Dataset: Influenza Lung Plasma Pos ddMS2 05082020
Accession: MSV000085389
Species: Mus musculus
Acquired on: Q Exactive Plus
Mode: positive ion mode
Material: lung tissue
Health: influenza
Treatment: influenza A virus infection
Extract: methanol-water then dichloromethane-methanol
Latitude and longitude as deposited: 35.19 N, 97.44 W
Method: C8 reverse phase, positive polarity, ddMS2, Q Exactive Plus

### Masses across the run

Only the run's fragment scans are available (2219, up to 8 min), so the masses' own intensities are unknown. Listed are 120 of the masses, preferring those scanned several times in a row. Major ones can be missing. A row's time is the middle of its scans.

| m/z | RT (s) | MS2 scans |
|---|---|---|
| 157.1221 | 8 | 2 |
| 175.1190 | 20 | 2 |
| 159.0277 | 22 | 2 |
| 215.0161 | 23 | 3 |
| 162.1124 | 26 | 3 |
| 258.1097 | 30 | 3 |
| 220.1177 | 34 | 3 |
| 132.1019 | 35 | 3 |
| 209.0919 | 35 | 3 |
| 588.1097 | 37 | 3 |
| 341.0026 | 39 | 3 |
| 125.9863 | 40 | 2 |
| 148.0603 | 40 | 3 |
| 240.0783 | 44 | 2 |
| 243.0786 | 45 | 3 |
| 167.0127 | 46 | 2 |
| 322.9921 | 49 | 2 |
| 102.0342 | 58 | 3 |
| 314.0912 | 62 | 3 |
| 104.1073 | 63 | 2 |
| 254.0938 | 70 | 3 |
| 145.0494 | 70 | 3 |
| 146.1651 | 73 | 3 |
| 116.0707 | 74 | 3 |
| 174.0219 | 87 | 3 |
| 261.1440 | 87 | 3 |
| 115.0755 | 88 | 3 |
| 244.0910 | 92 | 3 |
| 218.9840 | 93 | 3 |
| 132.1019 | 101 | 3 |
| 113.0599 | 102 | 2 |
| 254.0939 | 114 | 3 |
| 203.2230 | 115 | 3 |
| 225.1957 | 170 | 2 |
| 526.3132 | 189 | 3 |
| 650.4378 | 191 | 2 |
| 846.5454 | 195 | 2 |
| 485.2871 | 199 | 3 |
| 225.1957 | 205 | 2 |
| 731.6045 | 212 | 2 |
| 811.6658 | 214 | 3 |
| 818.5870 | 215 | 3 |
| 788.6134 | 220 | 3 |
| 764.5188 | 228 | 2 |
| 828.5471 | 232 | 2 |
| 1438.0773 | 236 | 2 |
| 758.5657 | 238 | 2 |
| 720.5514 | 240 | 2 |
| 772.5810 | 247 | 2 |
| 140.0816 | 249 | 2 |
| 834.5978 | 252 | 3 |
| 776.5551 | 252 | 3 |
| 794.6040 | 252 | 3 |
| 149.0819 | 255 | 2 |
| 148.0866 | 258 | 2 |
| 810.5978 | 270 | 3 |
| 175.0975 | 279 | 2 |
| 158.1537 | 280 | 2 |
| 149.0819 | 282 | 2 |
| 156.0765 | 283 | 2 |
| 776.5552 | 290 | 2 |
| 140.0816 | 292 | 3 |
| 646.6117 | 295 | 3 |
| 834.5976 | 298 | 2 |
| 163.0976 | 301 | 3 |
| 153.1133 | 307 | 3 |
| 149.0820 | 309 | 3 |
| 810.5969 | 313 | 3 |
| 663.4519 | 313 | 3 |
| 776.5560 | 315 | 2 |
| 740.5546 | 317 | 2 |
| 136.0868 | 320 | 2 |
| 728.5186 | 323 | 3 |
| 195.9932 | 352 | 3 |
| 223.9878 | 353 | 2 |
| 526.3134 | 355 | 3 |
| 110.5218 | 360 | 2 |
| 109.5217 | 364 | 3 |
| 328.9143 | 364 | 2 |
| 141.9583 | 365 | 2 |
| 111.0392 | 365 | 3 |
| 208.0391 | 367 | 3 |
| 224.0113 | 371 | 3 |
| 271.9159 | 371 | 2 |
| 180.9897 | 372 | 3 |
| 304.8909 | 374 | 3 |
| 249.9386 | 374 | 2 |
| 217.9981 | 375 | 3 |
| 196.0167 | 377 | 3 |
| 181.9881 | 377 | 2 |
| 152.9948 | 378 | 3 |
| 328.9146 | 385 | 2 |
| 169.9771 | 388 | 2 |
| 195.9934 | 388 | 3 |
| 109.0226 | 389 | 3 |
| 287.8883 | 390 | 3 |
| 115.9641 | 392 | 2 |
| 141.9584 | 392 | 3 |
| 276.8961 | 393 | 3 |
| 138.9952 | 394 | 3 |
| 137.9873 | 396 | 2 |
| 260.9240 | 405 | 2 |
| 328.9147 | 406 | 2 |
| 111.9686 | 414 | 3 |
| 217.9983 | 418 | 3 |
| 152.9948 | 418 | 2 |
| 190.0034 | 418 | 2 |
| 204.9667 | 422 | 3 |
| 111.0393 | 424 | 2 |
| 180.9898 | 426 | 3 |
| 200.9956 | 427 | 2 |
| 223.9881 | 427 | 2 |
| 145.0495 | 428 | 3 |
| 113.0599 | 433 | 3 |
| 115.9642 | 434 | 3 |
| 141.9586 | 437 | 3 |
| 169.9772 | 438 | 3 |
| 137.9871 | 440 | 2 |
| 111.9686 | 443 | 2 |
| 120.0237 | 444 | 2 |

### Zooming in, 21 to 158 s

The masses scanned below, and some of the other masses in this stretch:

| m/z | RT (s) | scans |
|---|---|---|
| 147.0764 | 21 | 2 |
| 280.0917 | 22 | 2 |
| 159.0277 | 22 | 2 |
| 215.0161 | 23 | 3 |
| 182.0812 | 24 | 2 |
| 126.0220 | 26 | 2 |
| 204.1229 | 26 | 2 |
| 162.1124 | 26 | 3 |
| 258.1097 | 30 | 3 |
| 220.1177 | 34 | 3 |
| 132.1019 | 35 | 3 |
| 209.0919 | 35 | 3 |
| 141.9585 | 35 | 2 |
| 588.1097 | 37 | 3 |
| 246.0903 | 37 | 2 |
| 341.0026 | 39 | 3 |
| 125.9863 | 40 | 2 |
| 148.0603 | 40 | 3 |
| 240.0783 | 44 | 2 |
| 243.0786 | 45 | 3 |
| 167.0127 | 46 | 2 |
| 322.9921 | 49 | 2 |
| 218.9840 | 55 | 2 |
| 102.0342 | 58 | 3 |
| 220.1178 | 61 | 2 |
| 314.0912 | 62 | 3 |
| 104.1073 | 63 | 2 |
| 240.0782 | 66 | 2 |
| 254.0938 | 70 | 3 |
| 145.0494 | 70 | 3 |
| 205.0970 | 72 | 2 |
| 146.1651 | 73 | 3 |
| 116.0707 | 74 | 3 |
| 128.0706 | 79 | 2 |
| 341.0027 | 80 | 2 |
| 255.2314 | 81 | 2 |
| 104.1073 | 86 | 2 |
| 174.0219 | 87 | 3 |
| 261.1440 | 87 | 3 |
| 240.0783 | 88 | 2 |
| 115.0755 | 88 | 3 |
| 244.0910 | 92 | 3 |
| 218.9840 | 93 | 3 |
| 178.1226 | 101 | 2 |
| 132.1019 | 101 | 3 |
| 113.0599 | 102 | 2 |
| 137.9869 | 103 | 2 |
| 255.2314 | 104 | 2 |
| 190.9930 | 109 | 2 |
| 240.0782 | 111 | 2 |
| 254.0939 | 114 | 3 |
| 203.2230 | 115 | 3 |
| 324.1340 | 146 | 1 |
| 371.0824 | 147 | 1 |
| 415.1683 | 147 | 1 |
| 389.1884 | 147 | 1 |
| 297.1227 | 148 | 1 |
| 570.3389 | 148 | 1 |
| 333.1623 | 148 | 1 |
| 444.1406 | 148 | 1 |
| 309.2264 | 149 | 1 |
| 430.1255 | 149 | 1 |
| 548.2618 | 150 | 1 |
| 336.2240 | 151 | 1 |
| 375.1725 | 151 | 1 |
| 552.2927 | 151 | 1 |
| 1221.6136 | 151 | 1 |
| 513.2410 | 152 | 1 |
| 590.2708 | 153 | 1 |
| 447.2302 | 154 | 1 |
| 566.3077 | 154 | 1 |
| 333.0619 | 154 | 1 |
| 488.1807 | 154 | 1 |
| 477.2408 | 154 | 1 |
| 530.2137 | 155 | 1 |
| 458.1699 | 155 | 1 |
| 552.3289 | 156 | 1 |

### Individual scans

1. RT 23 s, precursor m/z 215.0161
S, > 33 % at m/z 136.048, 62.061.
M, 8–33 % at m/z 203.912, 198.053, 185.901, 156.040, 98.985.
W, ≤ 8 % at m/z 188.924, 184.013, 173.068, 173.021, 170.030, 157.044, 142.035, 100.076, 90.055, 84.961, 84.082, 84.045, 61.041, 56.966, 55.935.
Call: Best ion formula, uncertain: C6H8NaO7+. A better scan would help confirm this. Much of the strong signal is not assigned to this ion.

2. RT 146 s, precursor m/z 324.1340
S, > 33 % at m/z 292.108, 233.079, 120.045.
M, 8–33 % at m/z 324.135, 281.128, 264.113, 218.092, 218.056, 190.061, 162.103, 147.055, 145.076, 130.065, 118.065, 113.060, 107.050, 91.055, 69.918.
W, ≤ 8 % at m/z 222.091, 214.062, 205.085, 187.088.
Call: The ion is C18H18N3O3+. A better scan would help confirm this.
Fragment ions:
m/z 91.055 C7H7+
m/z 107.050 C7H7O+
m/z 113.060 C6H9O2+
m/z 118.065 C8H8N+
m/z 120.045 C7H6NO+
m/z 130.065 C9H8N+
m/z 145.076 C9H9N2+
m/z 147.055 C8H7N2O+
m/z 162.103 C9H12N3+
m/z 187.088 C11H11N2O+
m/z 190.061 C9H8N3O2+
m/z 214.062 C11H8N3O2+
m/z 218.056 C10H8N3O3+
m/z 222.091 C15H12NO+
m/z 233.079 C11H11N3O3+•
m/z 292.108 C17H14N3O2+ loss of CH4O
m/z 324.135 C18H18N3O3+ (precursor)

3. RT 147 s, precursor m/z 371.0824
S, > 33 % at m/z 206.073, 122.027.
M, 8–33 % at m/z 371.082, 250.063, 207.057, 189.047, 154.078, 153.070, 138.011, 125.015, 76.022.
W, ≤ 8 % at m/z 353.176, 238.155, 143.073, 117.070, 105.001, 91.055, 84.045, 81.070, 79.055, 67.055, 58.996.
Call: Fragments with one fitting formula: 117.070 C9H9+, 91.055 C7H7+, 81.070 C6H9+, 79.055 C6H7+, 67.055 C5H7+. Ranked ion formulas (unconfirmed): C16H20ClN2O4S+, score 0.17. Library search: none.

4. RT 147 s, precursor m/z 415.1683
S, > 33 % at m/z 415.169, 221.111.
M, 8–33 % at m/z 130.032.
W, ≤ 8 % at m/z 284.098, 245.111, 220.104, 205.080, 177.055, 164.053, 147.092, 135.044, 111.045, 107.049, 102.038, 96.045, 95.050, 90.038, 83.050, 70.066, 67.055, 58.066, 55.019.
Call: Ranked ion formulas (unconfirmed): C22H27N2O4S+, score 0.70. The first would be C22H26N2O4S as [M+H]+. Assuming C22H27N2O4S+: assigned product ions: 245.111 C14H17N2S+, 221.111 C12H17N2S+, 205.080 C11H13N2S+, 177.055 C10H9O3+, 164.053 C9H10NS+, 147.092 C9H11N2+, 135.044 C8H7O2+, 130.032 C5H8NOS+, 111.045 C6H7O2+, 107.049 C7H7O+, 96.045 C5H6NO+, 95.050 C6H7O+, 90.038 C3H8NS+, 58.066 C3H8N+, 55.019 C3H3O+. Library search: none.

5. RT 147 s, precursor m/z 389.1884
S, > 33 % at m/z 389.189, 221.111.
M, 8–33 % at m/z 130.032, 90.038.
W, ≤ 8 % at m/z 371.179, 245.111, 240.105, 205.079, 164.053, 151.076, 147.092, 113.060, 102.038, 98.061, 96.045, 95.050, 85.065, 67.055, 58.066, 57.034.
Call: Likely formula C21H28N2O3S ([M+H]+, ion C21H29N2O3S+).
Fragment ions:
m/z 57.034 C3H5O+
m/z 85.065 C5H9O+
m/z 90.038 C3H8NS+
m/z 95.050 C6H7O+
m/z 113.060 C6H9O2+
m/z 130.032 C5H8NOS+
m/z 147.092 C9H11N2+
m/z 205.079 C11H13N2S+
m/z 221.111 C12H17N2S+
m/z 245.111 C14H17N2S+
m/z 389.189 C21H29N2O3S+ (precursor)

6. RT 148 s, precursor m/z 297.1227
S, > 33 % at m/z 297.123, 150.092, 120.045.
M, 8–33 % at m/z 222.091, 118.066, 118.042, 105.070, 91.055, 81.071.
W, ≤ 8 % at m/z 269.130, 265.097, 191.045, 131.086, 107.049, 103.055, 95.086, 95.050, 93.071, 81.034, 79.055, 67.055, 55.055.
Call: Likely formula C17H16N2O3 ([M+H]+, ion C17H17N2O3+).
Fragment ions:
m/z 55.055 C4H7+
m/z 67.055 C5H7+
m/z 79.055 C6H7+
m/z 81.034 C5H5O+
m/z 81.071 C6H9+
m/z 91.055 C7H7+
m/z 93.071 C7H9+
m/z 95.050 C6H7O+
m/z 95.086 C7H11+
m/z 103.055 C8H7+
m/z 105.070 C8H9+
m/z 107.049 C7H7O+
m/z 118.042 C8H6O+•
m/z 118.066 C8H8N+
m/z 120.045 C7H6NO+
m/z 131.086 C10H11+
m/z 150.092 C9H12NO+
m/z 191.045 C9H7N2O3+
m/z 222.091 C15H12NO+ loss of C2H5NO2
m/z 269.130 C16H17N2O2+ loss of CO
m/z 297.123 C17H17N2O3+ (precursor)

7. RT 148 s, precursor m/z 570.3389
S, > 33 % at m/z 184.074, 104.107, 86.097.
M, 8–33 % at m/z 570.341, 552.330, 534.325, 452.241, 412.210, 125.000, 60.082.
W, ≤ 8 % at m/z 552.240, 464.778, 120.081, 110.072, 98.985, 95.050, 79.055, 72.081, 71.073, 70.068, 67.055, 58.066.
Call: A weak lead: LPC 18:1;O3, C26H52NO10P, [M+H]+. A better scan would help confirm this.
Fragment ions:
m/z 60.082 C3H10N+
m/z 67.055 C5H7+
m/z 86.097 C5H12N+
m/z 98.985 H4O4P+
m/z 104.107 C5H14NO+
m/z 125.000 C2H6O4P+
m/z 184.074 C5H15NO4P+
m/z 412.210 C17H35NO8P+
m/z 452.241 C20H39NO8P+
m/z 552.330 C26H51NO9P+ loss of H2O
m/z 570.341 C26H53NO10P+ (precursor)

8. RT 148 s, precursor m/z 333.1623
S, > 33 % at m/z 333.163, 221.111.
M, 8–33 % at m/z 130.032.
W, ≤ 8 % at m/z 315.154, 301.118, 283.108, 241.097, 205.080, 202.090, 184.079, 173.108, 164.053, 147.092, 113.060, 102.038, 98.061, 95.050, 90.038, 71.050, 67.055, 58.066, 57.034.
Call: Ranked ion formulas (unconfirmed): C18H25N2O2S+, score 0.87. The first would be C18H24N2O2S as [M+H]+. Assuming C18H25N2O2S+: fragments: 221.111 C12H17N2S+, 205.080 C11H13N2S+, 202.090 C9H16NO2S+, 147.092 C9H11N2+, 130.032 C5H8NOS+, 113.060 C6H9O2+, 90.038 C3H8NS+, 71.050 C4H7O+, 58.066 C3H8N+. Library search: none.

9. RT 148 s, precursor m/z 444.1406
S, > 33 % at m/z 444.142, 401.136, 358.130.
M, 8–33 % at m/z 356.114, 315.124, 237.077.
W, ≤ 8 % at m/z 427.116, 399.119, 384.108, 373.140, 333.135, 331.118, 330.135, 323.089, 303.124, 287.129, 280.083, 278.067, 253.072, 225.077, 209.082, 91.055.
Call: Reads as metal adduct ion.

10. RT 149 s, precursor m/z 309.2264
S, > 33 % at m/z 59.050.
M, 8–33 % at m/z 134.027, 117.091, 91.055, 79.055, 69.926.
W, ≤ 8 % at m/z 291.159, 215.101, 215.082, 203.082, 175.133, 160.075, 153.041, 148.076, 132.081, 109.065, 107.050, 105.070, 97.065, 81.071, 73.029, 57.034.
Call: Tentatively PPG (5), CC(O)COC(C)COC(C)COC(C)COC(C)CO or a related isomer (C15H32O6, [M+H]+).
Ranked candidates for C15H32O6 [M+H]+:
PPG (5), CC(O)COC(C)COC(C)COC(C)COC(C)CO (47%)
CC(O)COC(C)COCC(C)OCC(C)OCC(C)O (15%)
2-[2-(2-hydroxypropoxy)propoxy]-7-methyloctane-1,5,7-triol, CC(O)COC(C)COC(CO)CCC(O)CC(C)(C)O (4%)
something else (34%)
Fragment ions:
m/z 57.034 C3H5O+
m/z 59.050 C3H7O+
m/z 73.029 C3H5O2+
m/z 79.055 C6H7+
m/z 81.071 C6H9+
m/z 91.055 C7H7+
m/z 97.065 C6H9O+
m/z 105.070 C8H9+
m/z 107.050 C7H7O+
m/z 109.065 C7H9O+
m/z 117.091 C6H13O2+
m/z 153.041 C4H9O6+
m/z 175.133 C9H19O3+

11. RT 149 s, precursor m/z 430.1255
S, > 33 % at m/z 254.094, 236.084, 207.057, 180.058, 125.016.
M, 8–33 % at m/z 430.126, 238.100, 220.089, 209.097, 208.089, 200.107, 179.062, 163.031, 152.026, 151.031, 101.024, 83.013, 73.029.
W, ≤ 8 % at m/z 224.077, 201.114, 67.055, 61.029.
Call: Likely formula C19H24ClNO8 ([M+H]+, ion C19H25ClNO8+).
Ranked candidates for C19H24ClNO8 [M+H]+:
CN(OC1OC(C(=O)O)C(O)C(O)C1O)C1(c2ccccc2Cl)CCCCC1=O (in silico) (15%)
something else (85%)
Fragment ions:
m/z 61.029 C2H5O2+
m/z 67.055 C5H7+
m/z 73.029 C3H5O2+
m/z 83.013 C4H3O2+
m/z 101.024 C4H5O3+
m/z 125.016 C7H6Cl+
m/z 151.031 C9H8Cl+
m/z 152.026 C8H7ClN+
m/z 163.031 C10H8Cl+
m/z 179.062 C11H12Cl+
m/z 180.058 C10H11ClN+
m/z 200.107 C13H14NO+
m/z 207.057 C12H12ClO+
m/z 208.089 C12H15ClN+
m/z 209.097 C15H13O+
m/z 220.089 C13H15ClN+
m/z 224.077 C7H14NO7+
m/z 236.084 C13H15ClNO+
m/z 238.100 C13H17ClNO+
m/z 254.094 C13H17ClNO2+
m/z 430.126 C19H25ClNO8+ (precursor)

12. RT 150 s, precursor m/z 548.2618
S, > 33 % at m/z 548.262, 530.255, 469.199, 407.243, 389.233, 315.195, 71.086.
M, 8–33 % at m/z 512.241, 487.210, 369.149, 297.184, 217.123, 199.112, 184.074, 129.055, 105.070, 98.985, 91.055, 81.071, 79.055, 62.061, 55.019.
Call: Best ion formula, uncertain: C25H43NO10P+.
Fragment ions:
m/z 55.019 C3H3O+
m/z 62.061 C2H8NO+
m/z 71.086 C5H11+
m/z 79.055 C6H7+
m/z 81.071 C6H9+
m/z 91.055 C7H7+
m/z 98.985 H4O4P+
m/z 105.070 C8H9+
m/z 129.055 C6H9O3+
m/z 184.074 C5H15NO4P+
m/z 199.112 C14H15O+
m/z 217.123 C14H17O2+
m/z 297.184 C13H30O5P+
m/z 315.195 C13H32O6P+
m/z 369.149 C18H26O6P+
m/z 407.243 C23H35O6+
m/z 469.199 C23H34O8P+
m/z 487.210 C23H36O9P+ loss of C2H7NO
m/z 512.241 C25H39NO8P+ loss of 2 H2O
m/z 530.255 C25H41NO9P+ loss of H2O
m/z 548.262 C25H43NO10P+ (precursor)

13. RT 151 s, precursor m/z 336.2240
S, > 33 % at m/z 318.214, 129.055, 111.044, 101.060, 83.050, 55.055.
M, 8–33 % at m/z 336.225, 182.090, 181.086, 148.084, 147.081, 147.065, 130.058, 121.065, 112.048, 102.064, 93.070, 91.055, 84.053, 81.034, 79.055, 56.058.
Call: The ion is C20H31O4+. What was isolated is the M+1 isotope of that ion.

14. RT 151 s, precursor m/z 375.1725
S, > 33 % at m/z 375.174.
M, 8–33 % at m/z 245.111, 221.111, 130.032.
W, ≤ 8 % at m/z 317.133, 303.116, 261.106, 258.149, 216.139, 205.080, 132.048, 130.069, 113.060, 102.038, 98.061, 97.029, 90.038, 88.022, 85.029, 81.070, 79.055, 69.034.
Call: Ranked ion formulas (unconfirmed): C20H27N2O3S+, score 0.68. The first would be C20H26N2O3S as [M+H]+. Assuming C20H27N2O3S+: assigned product ions: 317.133 C17H21N2O2S+, 303.116 C16H19N2O2S+, 261.106 C14H17N2OS+, 258.149 C16H20NO2+, 245.111 C14H17N2S+, 221.111 C12H17N2S+, 216.139 C14H18NO+, 205.080 C11H13N2S+, 132.048 C5H10NOS+, 130.069 C6H12NS+, 130.032 C5H8NOS+, 113.060 C6H9O2+, 102.038 C4H8NS+, 98.061 C5H8NO+, 97.029 C5H5O2+, 90.038 C3H8NS+, 88.022 C3H6NS+, 85.029 C4H5O2+, 81.070 C6H9+, 79.055 C6H7+, 69.034 C4H5O+. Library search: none.

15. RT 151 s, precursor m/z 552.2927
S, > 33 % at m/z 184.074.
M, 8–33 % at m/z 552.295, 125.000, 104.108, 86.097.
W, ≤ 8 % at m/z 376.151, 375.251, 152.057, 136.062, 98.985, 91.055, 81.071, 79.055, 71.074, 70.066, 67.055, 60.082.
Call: Fragments with one fitting formula: 104.108 C5H14NO+, 86.097 C5H12N+, 60.082 C3H10N+. Ranked ion formulas (unconfirmed): C30H43NNaO7+, score 0.12. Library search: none.

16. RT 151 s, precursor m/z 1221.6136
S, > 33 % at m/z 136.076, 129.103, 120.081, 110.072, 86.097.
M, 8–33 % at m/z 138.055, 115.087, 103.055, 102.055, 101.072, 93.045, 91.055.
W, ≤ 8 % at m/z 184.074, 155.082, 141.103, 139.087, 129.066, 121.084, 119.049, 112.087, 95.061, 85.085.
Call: Fragments with one fitting formula: 129.066 C5H9N2O2+, 120.081 C8H10N+, 115.087 C5H11N2O+, 112.087 C5H10N3+, 110.072 C5H8N3+, 103.055 C8H7+, 102.055 C4H8NO2+, 101.072 C4H9N2O+, 95.061 C5H7N2+, 93.045 C5H5N2+, 91.055 C7H7+, 86.097 C5H12N+. Possible markers: 120.081 (phenylalanine immonium), 110.072 (histidine immonium), 91.055 (benzyl or tropylium). No confident formula. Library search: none.

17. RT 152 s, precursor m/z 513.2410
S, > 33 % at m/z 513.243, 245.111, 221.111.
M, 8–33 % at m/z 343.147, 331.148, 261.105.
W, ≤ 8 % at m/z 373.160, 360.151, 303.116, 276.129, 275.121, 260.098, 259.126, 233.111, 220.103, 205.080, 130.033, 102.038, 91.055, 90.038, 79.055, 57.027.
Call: Fragments with one fitting formula: 91.055 C7H7+. Ranked ion formulas (unconfirmed): C28H37N2O5S+, score 0.30. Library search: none.

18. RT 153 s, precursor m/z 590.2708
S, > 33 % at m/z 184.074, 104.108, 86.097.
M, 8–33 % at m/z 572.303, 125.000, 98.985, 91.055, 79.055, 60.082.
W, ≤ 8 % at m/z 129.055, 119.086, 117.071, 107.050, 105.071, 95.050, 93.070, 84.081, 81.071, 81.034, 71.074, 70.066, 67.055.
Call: Fragments with one fitting formula: 104.108 C5H14NO+, 93.070 C7H9+, 91.055 C7H7+, 86.097 C5H12N+, 84.081 C5H10N+, 81.071 C6H9+, 79.055 C6H7+, 67.055 C5H7+, 60.082 C3H10N+. Possible markers: 104.108 (choline). Ranked ion formulas (unconfirmed): C27H45NO11P+, score 0.20. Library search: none.

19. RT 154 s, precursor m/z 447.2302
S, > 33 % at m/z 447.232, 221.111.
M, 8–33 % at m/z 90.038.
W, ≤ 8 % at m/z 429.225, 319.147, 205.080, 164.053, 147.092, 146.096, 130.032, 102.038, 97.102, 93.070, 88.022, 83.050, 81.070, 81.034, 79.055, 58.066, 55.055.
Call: Fragments with one fitting formula: 147.092 C9H11N2+. Ranked ion formulas (unconfirmed): C24H35N2O4S+, score 0.30. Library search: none.

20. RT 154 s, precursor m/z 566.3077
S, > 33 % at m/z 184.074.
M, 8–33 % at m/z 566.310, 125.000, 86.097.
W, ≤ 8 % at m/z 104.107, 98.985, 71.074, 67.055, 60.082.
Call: Best ion formula, uncertain: C24H50NNaO10P+. This ion alone may not settle the call.
Fragment ions:
m/z 60.082 C3H10N+
m/z 86.097 C5H12N+
m/z 104.107 C5H14NO+
m/z 566.310 C24H50NNaO10P+ (precursor)

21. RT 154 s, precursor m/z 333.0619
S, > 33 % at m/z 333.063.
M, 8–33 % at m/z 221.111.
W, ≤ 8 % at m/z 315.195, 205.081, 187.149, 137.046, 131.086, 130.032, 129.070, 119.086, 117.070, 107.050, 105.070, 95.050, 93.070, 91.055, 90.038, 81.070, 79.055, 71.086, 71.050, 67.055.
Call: Fragments with one fitting formula: 131.086 C10H11+, 129.070 C10H9+, 119.086 C9H11+, 117.070 C9H9+, 107.050 C7H7O+, 105.070 C8H9+, 95.050 C6H7O+, 93.070 C7H9+, 91.055 C7H7+, 81.070 C6H9+, 79.055 C6H7+, 71.086 C5H11+, 71.050 C4H7O+, 67.055 C5H7+. No confident formula. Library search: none.

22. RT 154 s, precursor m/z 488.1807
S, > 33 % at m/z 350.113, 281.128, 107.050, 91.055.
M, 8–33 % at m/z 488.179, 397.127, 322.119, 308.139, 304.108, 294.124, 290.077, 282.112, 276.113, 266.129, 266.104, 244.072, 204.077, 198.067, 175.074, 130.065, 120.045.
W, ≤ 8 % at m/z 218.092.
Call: Likely formula C27H25N3O6 ([M+H]+, ion C27H26N3O6+).
Fragment ions:
m/z 91.055 C7H7+
m/z 107.050 C7H7O+
m/z 120.045 C7H6NO+
m/z 130.065 C9H8N+
m/z 198.067 C11H8N3O+
m/z 218.092 C11H12N3O2+
m/z 244.072 C12H10N3O3+
m/z 266.104 C13H16NO5+
m/z 276.113 C17H14N3O+
m/z 281.128 C17H17N2O2+
m/z 290.077 C13H12N3O5+
m/z 294.124 C17H16N3O2+
m/z 304.108 C18H14N3O2+
m/z 308.139 C18H18N3O2+
m/z 322.119 C18H16N3O3+
m/z 350.113 C19H16N3O4+
m/z 397.127 C20H19N3O6+•
m/z 488.179 C27H26N3O6+ (precursor)

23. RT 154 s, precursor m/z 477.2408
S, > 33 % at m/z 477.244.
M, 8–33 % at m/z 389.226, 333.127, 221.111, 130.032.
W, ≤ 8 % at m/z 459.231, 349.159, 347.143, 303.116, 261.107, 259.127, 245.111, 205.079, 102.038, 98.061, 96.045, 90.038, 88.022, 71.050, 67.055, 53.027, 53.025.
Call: Ranked ion formulas (unconfirmed): C25H37N2O5S+, score 0.79. The first would be C25H36N2O5S as [M+H]+. Assuming C25H37N2O5S+: fragment formulas: 349.159 C18H25N2O3S+, 347.143 C18H23N2O3S+, 333.127 C17H21N2O3S+, 303.116 C16H19N2O2S+, 261.107 C14H17N2OS+, 259.127 C15H19N2S+, 245.111 C14H17N2S+, 221.111 C12H17N2S+, 205.079 C11H13N2S+, 130.032 C5H8NOS+, 102.038 C4H8NS+, 98.061 C5H8NO+, 90.038 C3H8NS+, 88.022 C3H6NS+, 71.050 C4H7O+, 67.055 C5H7+. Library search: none.

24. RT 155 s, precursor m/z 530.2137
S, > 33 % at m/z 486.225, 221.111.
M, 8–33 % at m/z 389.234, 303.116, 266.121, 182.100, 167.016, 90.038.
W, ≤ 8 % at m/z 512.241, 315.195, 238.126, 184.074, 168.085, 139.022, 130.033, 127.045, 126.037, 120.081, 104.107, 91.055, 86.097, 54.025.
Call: Fragments with one fitting formula: 91.055 C7H7+. Ranked ion formulas (unconfirmed): C27H36N3O4S2+, score 0.14. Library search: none.

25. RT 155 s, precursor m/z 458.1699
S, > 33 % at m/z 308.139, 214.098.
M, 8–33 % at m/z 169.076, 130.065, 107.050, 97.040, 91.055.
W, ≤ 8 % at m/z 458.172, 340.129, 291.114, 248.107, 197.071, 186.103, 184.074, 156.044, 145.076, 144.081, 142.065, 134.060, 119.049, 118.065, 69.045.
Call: Best ion formula, uncertain: C26H24N3O5+.
Fragment ions:
m/z 69.045 C3H5N2+
m/z 91.055 C7H7+
m/z 97.040 C4H5N2O+
m/z 107.050 C7H7O+
m/z 118.065 C8H8N+
m/z 130.065 C9H8N+
m/z 134.060 C8H8NO+
m/z 144.081 C10H10N+
m/z 169.076 C11H9N2+
m/z 186.103 C11H12N3+
m/z 214.098 C12H12N3O+
m/z 291.114 C18H15N2O2+
m/z 308.139 C18H18N3O2+
m/z 340.129 C18H18N3O4+
m/z 458.172 C26H24N3O5+ (precursor)

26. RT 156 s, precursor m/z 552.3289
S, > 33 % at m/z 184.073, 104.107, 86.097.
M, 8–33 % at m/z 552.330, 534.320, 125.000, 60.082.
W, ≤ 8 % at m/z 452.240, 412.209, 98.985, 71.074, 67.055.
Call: A weak lead: LPC 18:2;O2, C26H50NO9P, [M+H]+.
Fragment ions:
m/z 60.082 C3H10N+
m/z 86.097 C5H12N+
m/z 104.107 C5H14NO+
m/z 125.000 C2H6O4P+
m/z 184.073 C5H15NO4P+
m/z 534.320 C26H49NO8P+ loss of H2O
m/z 552.330 C26H51NO9P+ (precursor)

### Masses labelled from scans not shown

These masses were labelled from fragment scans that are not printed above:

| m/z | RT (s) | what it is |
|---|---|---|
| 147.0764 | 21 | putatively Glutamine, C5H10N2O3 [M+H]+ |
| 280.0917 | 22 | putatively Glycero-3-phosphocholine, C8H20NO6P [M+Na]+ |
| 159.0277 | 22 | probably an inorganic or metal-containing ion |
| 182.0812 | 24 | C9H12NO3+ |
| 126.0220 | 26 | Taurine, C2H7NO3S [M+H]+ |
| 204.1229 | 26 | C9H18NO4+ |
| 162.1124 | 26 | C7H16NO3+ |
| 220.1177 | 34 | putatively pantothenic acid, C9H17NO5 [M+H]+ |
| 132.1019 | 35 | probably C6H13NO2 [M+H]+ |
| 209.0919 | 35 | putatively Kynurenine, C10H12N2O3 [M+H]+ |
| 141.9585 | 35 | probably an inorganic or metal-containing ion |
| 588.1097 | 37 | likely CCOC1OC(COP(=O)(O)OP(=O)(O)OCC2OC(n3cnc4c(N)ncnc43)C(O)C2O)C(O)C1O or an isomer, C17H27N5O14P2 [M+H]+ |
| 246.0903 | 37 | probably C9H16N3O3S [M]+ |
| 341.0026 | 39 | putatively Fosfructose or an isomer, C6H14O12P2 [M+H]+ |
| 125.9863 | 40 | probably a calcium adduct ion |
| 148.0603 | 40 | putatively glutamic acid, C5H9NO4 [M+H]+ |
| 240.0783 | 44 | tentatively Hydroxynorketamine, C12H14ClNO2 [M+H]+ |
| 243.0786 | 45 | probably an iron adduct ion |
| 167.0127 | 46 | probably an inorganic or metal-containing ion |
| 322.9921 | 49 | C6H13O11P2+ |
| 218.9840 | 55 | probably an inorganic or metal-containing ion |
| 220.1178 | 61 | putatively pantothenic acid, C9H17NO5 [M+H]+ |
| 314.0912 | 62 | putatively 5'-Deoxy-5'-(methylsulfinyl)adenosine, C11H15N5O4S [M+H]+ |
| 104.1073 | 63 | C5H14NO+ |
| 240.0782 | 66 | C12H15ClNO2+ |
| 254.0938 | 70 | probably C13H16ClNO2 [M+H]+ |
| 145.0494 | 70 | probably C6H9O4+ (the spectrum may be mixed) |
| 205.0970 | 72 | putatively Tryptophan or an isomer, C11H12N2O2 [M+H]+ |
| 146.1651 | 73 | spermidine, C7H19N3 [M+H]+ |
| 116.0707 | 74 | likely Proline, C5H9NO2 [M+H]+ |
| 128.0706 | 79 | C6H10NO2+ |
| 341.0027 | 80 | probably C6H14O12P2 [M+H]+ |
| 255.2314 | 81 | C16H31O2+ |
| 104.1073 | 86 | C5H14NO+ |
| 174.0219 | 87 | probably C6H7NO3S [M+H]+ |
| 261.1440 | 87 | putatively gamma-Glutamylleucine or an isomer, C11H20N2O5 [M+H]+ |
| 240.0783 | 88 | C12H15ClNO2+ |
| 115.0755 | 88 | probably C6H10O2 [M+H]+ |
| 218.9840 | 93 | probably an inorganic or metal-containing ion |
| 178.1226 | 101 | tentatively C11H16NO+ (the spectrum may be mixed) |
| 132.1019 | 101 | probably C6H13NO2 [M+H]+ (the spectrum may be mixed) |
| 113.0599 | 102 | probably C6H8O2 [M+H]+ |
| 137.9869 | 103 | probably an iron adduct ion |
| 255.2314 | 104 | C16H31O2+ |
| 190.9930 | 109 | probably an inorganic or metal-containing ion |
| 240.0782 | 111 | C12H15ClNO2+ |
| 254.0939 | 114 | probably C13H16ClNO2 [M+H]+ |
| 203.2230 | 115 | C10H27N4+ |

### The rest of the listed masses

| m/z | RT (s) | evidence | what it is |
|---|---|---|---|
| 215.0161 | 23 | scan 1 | tentatively C6H8NaO7+ (the spectrum may be mixed) |
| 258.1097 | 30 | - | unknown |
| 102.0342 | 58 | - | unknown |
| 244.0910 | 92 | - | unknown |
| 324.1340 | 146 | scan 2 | probably C18H18N3O3+ |
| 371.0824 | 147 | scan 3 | unknown |
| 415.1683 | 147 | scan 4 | unknown |
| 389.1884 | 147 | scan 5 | probably C21H28N2O3S [M+H]+ |
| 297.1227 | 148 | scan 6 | probably C17H16N2O3 [M+H]+ |
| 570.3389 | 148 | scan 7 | tentatively LPC 18:1;O3, C26H52NO10P [M+H]+ |
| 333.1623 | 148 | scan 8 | unknown |
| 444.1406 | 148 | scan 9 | probably a metal adduct ion |
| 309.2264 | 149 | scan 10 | tentatively PPG (5) or an isomer, C15H32O6 [M+H]+, usually a lab contaminant |
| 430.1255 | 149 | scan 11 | probably C19H24ClNO8 [M+H]+ |
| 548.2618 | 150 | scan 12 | tentatively C25H43NO10P+ |
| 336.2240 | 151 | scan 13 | perhaps an isotope peak of C20H31O4+ |
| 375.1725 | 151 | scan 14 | unknown |
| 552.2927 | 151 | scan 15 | unknown |
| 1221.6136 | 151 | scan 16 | unknown |
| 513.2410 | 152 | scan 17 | unknown |
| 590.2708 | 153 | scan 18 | unknown |
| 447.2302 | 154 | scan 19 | unknown |
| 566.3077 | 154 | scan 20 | tentatively C24H50NNaO10P+ |
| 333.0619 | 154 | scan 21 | unknown |
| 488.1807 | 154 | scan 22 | probably C27H25N3O6 [M+H]+ |
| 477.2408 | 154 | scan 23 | unknown |
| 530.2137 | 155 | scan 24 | unknown |
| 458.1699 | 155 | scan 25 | tentatively C26H24N3O5+ |
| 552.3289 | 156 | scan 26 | tentatively LPC 18:2;O2, C26H50NO9P [M+H]+ |